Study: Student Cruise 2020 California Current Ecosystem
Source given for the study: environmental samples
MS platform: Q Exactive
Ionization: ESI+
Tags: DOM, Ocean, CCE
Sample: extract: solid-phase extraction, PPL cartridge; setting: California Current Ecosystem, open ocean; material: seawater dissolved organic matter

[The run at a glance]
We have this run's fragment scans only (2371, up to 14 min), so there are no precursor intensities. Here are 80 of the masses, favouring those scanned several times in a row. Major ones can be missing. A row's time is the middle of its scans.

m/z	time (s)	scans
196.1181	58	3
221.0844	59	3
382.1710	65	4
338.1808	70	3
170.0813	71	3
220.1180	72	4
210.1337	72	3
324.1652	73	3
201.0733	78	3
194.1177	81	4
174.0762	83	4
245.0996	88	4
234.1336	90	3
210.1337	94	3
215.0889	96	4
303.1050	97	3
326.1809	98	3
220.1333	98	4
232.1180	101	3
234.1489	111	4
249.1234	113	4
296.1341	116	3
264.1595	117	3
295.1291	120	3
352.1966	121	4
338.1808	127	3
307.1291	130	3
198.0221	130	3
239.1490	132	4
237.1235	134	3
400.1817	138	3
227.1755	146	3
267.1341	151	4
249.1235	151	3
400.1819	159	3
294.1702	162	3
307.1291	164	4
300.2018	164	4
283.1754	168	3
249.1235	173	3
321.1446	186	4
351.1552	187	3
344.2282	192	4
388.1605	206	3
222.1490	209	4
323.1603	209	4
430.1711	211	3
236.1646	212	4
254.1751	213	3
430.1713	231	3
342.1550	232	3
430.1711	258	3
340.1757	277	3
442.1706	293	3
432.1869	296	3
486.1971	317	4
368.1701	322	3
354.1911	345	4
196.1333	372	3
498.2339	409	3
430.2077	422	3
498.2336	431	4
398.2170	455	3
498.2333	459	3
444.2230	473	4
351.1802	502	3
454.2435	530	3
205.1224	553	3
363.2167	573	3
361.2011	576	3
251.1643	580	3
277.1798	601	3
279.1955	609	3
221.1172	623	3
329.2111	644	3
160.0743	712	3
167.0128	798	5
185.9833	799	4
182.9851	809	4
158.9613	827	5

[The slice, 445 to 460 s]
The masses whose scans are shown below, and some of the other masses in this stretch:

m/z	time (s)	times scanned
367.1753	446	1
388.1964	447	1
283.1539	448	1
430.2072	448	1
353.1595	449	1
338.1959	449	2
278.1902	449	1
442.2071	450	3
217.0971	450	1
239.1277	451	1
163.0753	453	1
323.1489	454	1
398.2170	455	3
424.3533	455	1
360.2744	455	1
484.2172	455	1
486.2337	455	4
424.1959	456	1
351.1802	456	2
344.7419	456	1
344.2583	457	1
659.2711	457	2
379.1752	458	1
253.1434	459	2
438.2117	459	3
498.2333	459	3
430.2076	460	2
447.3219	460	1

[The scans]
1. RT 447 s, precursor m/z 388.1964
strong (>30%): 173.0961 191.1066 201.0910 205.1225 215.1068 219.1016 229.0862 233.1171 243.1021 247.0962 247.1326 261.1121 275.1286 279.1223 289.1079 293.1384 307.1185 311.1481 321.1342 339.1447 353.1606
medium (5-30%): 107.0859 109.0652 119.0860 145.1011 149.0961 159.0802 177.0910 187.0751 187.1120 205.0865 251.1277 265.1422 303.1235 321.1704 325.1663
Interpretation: Ion C18H30NO8+, likely [M+NH4]+ of C18H26O8; structure open.
Peak formulas, by exact mass: 107.0859 C8H11+; 109.0652 C7H9O+; 119.0860 C9H11+; 149.0961 C10H13O+; 159.0802 C11H11O+; 173.0961 C12H13O+; 177.0910 C11H13O2+; 187.0751 C12H11O2+; 187.1120 C13H15O+; 191.1066 C12H15O2+; 201.0910 C13H13O2+; 205.0865 C12H13O3+; 205.1225 C13H17O2+; 243.1021 C15H15O3+; 251.1277 C14H19O4+; 261.1121 C15H17O4+; 275.1286 C16H19O4+; 289.1079 C16H17O5+; 293.1384 C16H21O5+; 303.1235 C17H19O5+; 307.1185 C16H19O6+; 321.1342 C17H21O6+; 325.1663 C17H25O6+ (loss of CH5NO2); 339.1447 C17H23O7+; 353.1606 C18H25O7+ (loss of H2O + NH3)

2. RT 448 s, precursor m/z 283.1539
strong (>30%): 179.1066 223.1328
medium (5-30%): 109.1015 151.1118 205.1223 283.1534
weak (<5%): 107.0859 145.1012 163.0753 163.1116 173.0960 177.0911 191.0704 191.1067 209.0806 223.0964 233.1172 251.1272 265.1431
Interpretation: Ion C15H23O5+, likely [M+H]+ of C15H22O5; structure open.
Peak formulas, by exact mass: 109.1015 C8H13+; 151.1118 C10H15O+; 163.0753 C10H11O2+; 179.1066 C11H15O2+; 191.1067 C12H15O2+ (loss of C3H8O3); 205.1223 C13H17O2+ (loss of C2H6O3); 223.1328 C13H19O3+ (loss of C2H4O2); 283.1534 C15H23O5+ precursor

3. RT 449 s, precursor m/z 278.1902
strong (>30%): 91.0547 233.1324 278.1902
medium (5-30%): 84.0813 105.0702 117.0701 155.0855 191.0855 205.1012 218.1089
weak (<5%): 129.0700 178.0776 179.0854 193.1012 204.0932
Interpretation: The ion is C20H24N+. Likely class: Dibenzocycloheptenes.
Peak formulas, by exact mass: 84.0813 C5H10N+; 91.0547 C7H7+; 105.0702 C8H9+; 117.0701 C9H9+; 129.0700 C10H9+; 155.0855 C12H11+; 179.0854 C14H11+ (loss of C6H13N); 191.0855 C15H11+ (loss of C5H13N); 205.1012 C16H13+ (loss of C4H11N); 218.1089 C17H14+•; 233.1324 C18H17+ (loss of C2H7N); 278.1902 C20H24N+ precursor

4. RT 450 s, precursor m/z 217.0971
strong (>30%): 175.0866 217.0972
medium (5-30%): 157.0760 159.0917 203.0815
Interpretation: Ion C12H13N2O2+, likely [M+H]+ of C12H12N2O2; structure open. Likely class: Diazanaphthalenes.
Peak formulas, by exact mass: 157.0760 C10H9N2+ (loss of C2H4O2); 159.0917 C10H11N2+ (loss of C2H2O2); 175.0866 C10H11N2O+ (loss of C2H2O); 203.0815 C11H11N2O2+ (loss of CH2); 217.0972 C12H13N2O2+ precursor

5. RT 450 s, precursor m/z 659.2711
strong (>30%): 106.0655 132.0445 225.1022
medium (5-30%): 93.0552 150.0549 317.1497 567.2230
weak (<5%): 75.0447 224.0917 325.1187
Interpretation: Ion C35H39N4O9+, likely [M+H]+ of C35H38N4O9; structure open. Likely class: Benzene and substituted derivatives.
Possible structures for C35H38N4O9 [M+H]+ (probability): O=C(Nc1ccc(Cc2ccc(NC(=O)OCC(O)CO)cc2)cc1)Nc1ccc(Cc2ccc(NC(=O)OCC(O)CO)cc2)cc1 (in silico) 0.20; not listed 0.80
Peak formulas, by exact mass: 75.0447 C3H7O2+; 93.0552 C3H9O3+; 106.0655 C7H8N+; 132.0445 C8H6NO+; 150.0549 C8H8NO2+; 225.1022 C14H13N2O+; 317.1497 C17H21N2O4+

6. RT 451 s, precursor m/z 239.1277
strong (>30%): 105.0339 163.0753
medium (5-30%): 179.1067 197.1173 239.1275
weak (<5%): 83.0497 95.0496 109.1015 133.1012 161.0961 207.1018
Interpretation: Ion C13H19O4+, likely [M+H]+ of C13H18O4; structure open. Likely class: Benzene and substituted derivatives.
Peak formulas, by exact mass: 83.0497 C5H7O+; 95.0496 C6H7O+; 105.0339 C7H5O+; 163.0753 C10H11O2+ (loss of C3H8O2); 179.1067 C11H15O2+ (loss of C2H4O2); 197.1173 C11H17O3+ (loss of C2H2O); 239.1275 C13H19O4+ precursor

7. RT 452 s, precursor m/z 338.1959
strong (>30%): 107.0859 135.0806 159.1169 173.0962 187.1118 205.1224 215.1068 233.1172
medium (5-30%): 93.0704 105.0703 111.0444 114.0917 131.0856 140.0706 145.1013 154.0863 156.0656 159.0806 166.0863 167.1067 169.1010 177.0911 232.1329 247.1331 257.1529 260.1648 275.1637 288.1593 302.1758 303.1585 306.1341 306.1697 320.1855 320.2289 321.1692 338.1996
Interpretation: The ion is C18H28NO5+.
Peak formulas, by exact mass: 93.0704 C7H9+; 105.0703 C8H9+; 107.0859 C8H11+; 111.0444 C6H7O2+; 114.0917 C6H12NO+; 131.0856 C10H11+; 135.0806 C9H11O+; 140.0706 C7H10NO2+; 154.0863 C8H12NO2+; 156.0656 C7H10NO3+; 159.0806 C11H11O+; 159.1169 C12H15+; 166.0863 C9H12NO2+; 167.1067 C10H15O2+; 169.1010 C13H13+; 173.0962 C12H13O+; 177.0911 C11H13O2+; 187.1118 C13H15O+; 205.1224 C13H17O2+; 233.1172 C14H17O3+; 247.1331 C15H19O3+ (loss of C3H9NO2); 260.1648 C16H22NO2+ (loss of C2H6O3); 302.1758 C18H24NO3+ (loss of 2 H2O); 338.1996 C18H28NO5+ precursor

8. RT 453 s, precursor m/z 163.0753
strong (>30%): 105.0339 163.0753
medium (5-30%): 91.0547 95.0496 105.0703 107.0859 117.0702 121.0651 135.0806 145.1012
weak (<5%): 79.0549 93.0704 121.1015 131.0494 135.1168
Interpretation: The ion is C10H11O2+.
Peak formulas, by exact mass: 79.0549 C6H7+ (loss of C4H4O2); 91.0547 C7H7+ (loss of C3H4O2); 93.0704 C7H9+ (loss of C3H2O2); 95.0496 C6H7O+ (loss of C4H4O); 105.0339 C7H5O+ (loss of C3H6O); 105.0703 C8H9+ (loss of C2H2O2); 107.0859 C8H11+ (loss of C2O2); 117.0702 C9H9+ (loss of CH2O2); 121.0651 C8H9O+ (loss of C2H2O); 135.0806 C9H11O+ (loss of CO); 163.0753 C10H11O2+ precursor

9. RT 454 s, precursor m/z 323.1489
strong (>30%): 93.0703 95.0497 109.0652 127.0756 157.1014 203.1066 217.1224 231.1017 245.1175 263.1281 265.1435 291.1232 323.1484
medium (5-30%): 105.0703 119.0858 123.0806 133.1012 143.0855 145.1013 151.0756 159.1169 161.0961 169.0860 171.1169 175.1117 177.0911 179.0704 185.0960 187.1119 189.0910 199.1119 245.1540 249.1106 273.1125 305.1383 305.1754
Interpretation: The ion is C17H23O6+.
Peak formulas, by exact mass: 93.0703 C7H9+; 95.0497 C6H7O+; 105.0703 C8H9+; 109.0652 C7H9O+; 119.0858 C9H11+; 123.0806 C8H11O+; 127.0756 C7H11O2+; 133.1012 C10H13+; 143.0855 C11H11+; 151.0756 C9H11O2+; 157.1014 C12H13+; 159.1169 C12H15+; 161.0961 C11H13O+; 169.0860 C9H13O3+; 171.1169 C13H15+; 175.1117 C12H15O+; 177.0911 C11H13O2+; 179.0704 C10H11O3+; 185.0960 C13H13O+; 187.1119 C13H15O+; 189.0910 C12H13O2+; 199.1119 C14H15O+; 203.1066 C13H15O2+; 217.1224 C14H17O2+; 231.1017 C14H15O3+ (loss of C3H8O3); 245.1175 C15H17O3+ (loss of C2H6O3); 245.1540 C16H21O2+ (loss of CH2O4); 263.1281 C15H19O4+ (loss of C2H4O2); 265.1435 C15H21O4+ (loss of C2H2O2); 273.1125 C16H17O4+; 291.1232 C16H19O5+ (loss of CH4O); 305.1383 C17H21O5+ (loss of H2O); 323.1484 C17H23O6+ precursor

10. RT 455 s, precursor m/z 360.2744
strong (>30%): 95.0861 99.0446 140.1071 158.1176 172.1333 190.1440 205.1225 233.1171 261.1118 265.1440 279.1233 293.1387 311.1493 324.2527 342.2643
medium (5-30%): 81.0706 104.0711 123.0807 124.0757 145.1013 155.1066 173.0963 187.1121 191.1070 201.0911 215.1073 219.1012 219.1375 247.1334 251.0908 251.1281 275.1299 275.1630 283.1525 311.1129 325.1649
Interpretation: Ion C19H38NO5+, likely [M+H]+ of C19H37NO5; structure open.
Peak formulas, by exact mass: 81.0706 C6H9+; 95.0861 C7H11+; 99.0446 C5H7O2+; 104.0711 C4H10NO2+; 123.0807 C8H11O+; 124.0757 C7H10NO+; 140.1071 C8H14NO+; 155.1066 C9H15O2+; 158.1176 C8H16NO2+; 172.1333 C9H18NO2+; 173.0963 C12H13O+; 187.1121 C13H15O+; 190.1440 C9H20NO3+; 191.1070 C12H15O2+; 342.2643 C19H36NO4+ (loss of H2O)

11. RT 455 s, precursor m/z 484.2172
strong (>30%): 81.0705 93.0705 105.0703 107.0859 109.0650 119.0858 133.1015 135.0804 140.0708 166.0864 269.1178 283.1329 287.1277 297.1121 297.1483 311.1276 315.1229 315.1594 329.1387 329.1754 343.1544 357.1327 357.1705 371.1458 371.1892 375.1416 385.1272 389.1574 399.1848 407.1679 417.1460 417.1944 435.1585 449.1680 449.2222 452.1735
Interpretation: Best ion formula, uncertain: C23H34NO10+.

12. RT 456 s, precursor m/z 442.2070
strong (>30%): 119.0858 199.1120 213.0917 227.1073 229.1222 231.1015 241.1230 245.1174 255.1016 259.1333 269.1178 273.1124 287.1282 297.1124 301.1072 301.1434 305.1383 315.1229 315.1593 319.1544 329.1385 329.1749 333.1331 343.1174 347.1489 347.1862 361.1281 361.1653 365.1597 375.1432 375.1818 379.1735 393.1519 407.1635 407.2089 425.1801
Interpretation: Ion C21H32NO9+, likely [M+NH4]+ of C21H28O9; structure open.
Peak formulas, by exact mass: 119.0858 C9H11+; 199.1120 C14H15O+; 213.0917 C14H13O2+; 227.1073 C15H15O2+; 229.1222 C15H17O2+; 231.1015 C14H15O3+; 241.1230 C16H17O2+; 245.1174 C15H17O3+; 259.1333 C16H19O3+; 297.1124 C18H17O4+; 301.1434 C18H21O4+; 305.1383 C17H21O5+; 315.1229 C18H19O5+; 315.1593 C19H23O4+; 319.1544 C18H23O5+; 329.1385 C19H21O5+; 329.1749 C20H25O4+; 347.1489 C19H23O6+; 347.1862 C20H27O5+ (loss of CH5NO4); 361.1653 C20H25O6+; 365.1597 C19H25O7+ (loss of C2H7NO2)

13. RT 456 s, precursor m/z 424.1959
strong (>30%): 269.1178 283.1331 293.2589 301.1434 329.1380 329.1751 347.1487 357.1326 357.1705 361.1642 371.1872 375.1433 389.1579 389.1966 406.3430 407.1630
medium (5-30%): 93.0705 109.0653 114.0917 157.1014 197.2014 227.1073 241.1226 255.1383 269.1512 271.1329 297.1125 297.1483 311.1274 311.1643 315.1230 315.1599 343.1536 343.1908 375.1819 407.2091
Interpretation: Best ion formula, uncertain: C21H30NO8+.

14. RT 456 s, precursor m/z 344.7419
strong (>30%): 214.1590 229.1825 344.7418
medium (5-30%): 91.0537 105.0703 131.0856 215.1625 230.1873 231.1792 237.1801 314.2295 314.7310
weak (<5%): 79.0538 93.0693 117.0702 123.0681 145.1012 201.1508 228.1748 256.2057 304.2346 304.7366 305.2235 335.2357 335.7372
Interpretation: By mass alone: 131.0856 C10H11+, 105.0703 C8H9+.

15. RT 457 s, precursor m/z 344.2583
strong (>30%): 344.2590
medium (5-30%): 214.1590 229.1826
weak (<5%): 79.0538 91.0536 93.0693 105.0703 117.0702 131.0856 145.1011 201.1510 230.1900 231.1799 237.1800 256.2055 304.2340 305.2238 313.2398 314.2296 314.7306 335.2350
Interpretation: Ion C22H34NO2+, likely [M+H]+ of C22H33NO2; structure open. This scan alone may not settle the call.
Peak formulas, by exact mass: 79.0538 C6H7+; 91.0536 C7H7+; 105.0703 C8H9+; 117.0702 C9H9+; 131.0856 C10H11+; 214.1590 C15H20N+; 229.1826 C16H23N+•; 344.2590 C22H34NO2+ precursor

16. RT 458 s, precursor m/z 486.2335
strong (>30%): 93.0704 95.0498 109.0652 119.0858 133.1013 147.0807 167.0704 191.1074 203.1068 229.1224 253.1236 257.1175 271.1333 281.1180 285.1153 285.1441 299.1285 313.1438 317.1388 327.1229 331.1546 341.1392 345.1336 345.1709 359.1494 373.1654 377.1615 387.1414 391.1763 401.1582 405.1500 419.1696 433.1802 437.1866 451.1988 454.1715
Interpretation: Ion C23H36NO10+, likely [M+NH4]+ of C23H32O10; structure open.

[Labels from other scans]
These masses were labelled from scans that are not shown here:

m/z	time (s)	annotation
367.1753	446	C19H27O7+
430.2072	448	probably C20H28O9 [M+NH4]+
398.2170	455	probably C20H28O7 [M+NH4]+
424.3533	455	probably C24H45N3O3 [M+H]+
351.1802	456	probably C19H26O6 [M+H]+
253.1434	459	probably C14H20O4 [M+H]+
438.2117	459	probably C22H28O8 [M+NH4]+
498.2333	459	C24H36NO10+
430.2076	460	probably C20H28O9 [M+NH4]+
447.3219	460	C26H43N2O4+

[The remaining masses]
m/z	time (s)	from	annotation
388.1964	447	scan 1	probably C18H26O8 [M+NH4]+
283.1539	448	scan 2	probably C15H22O5 [M+H]+
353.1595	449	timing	probably [M+H-H2O]+ of the molecule that gives 388.1964 (C18H26O8)
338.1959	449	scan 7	C18H28NO5+
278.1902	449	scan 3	C20H24N+
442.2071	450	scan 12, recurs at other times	probably C21H28O9 [M+NH4]+ (perhaps background, or a peak's tail)
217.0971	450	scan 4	probably C12H12N2O2 [M+H]+
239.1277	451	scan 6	probably C13H18O4 [M+H]+
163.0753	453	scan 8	C10H11O2+
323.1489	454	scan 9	C17H23O6+
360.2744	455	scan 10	probably C19H37NO5 [M+H]+
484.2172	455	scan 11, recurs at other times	tentatively C23H34NO10+ (perhaps background, or a peak's tail)
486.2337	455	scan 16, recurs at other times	probably C23H32O10 [M+NH4]+ (perhaps background, or a peak's tail)
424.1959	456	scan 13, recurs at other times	tentatively C21H30NO8+ (perhaps background, or a peak's tail)
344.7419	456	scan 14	unknown
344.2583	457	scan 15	probably C22H33NO2 [M+H]+
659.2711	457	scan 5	probably C35H38N4O9 [M+H]+
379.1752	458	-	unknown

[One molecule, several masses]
- At 447 s, 2 masses probably come from one molecule, C18H26O8: 388.1964 [M+NH4]+ and 353.1595 [M+H-H2O]+.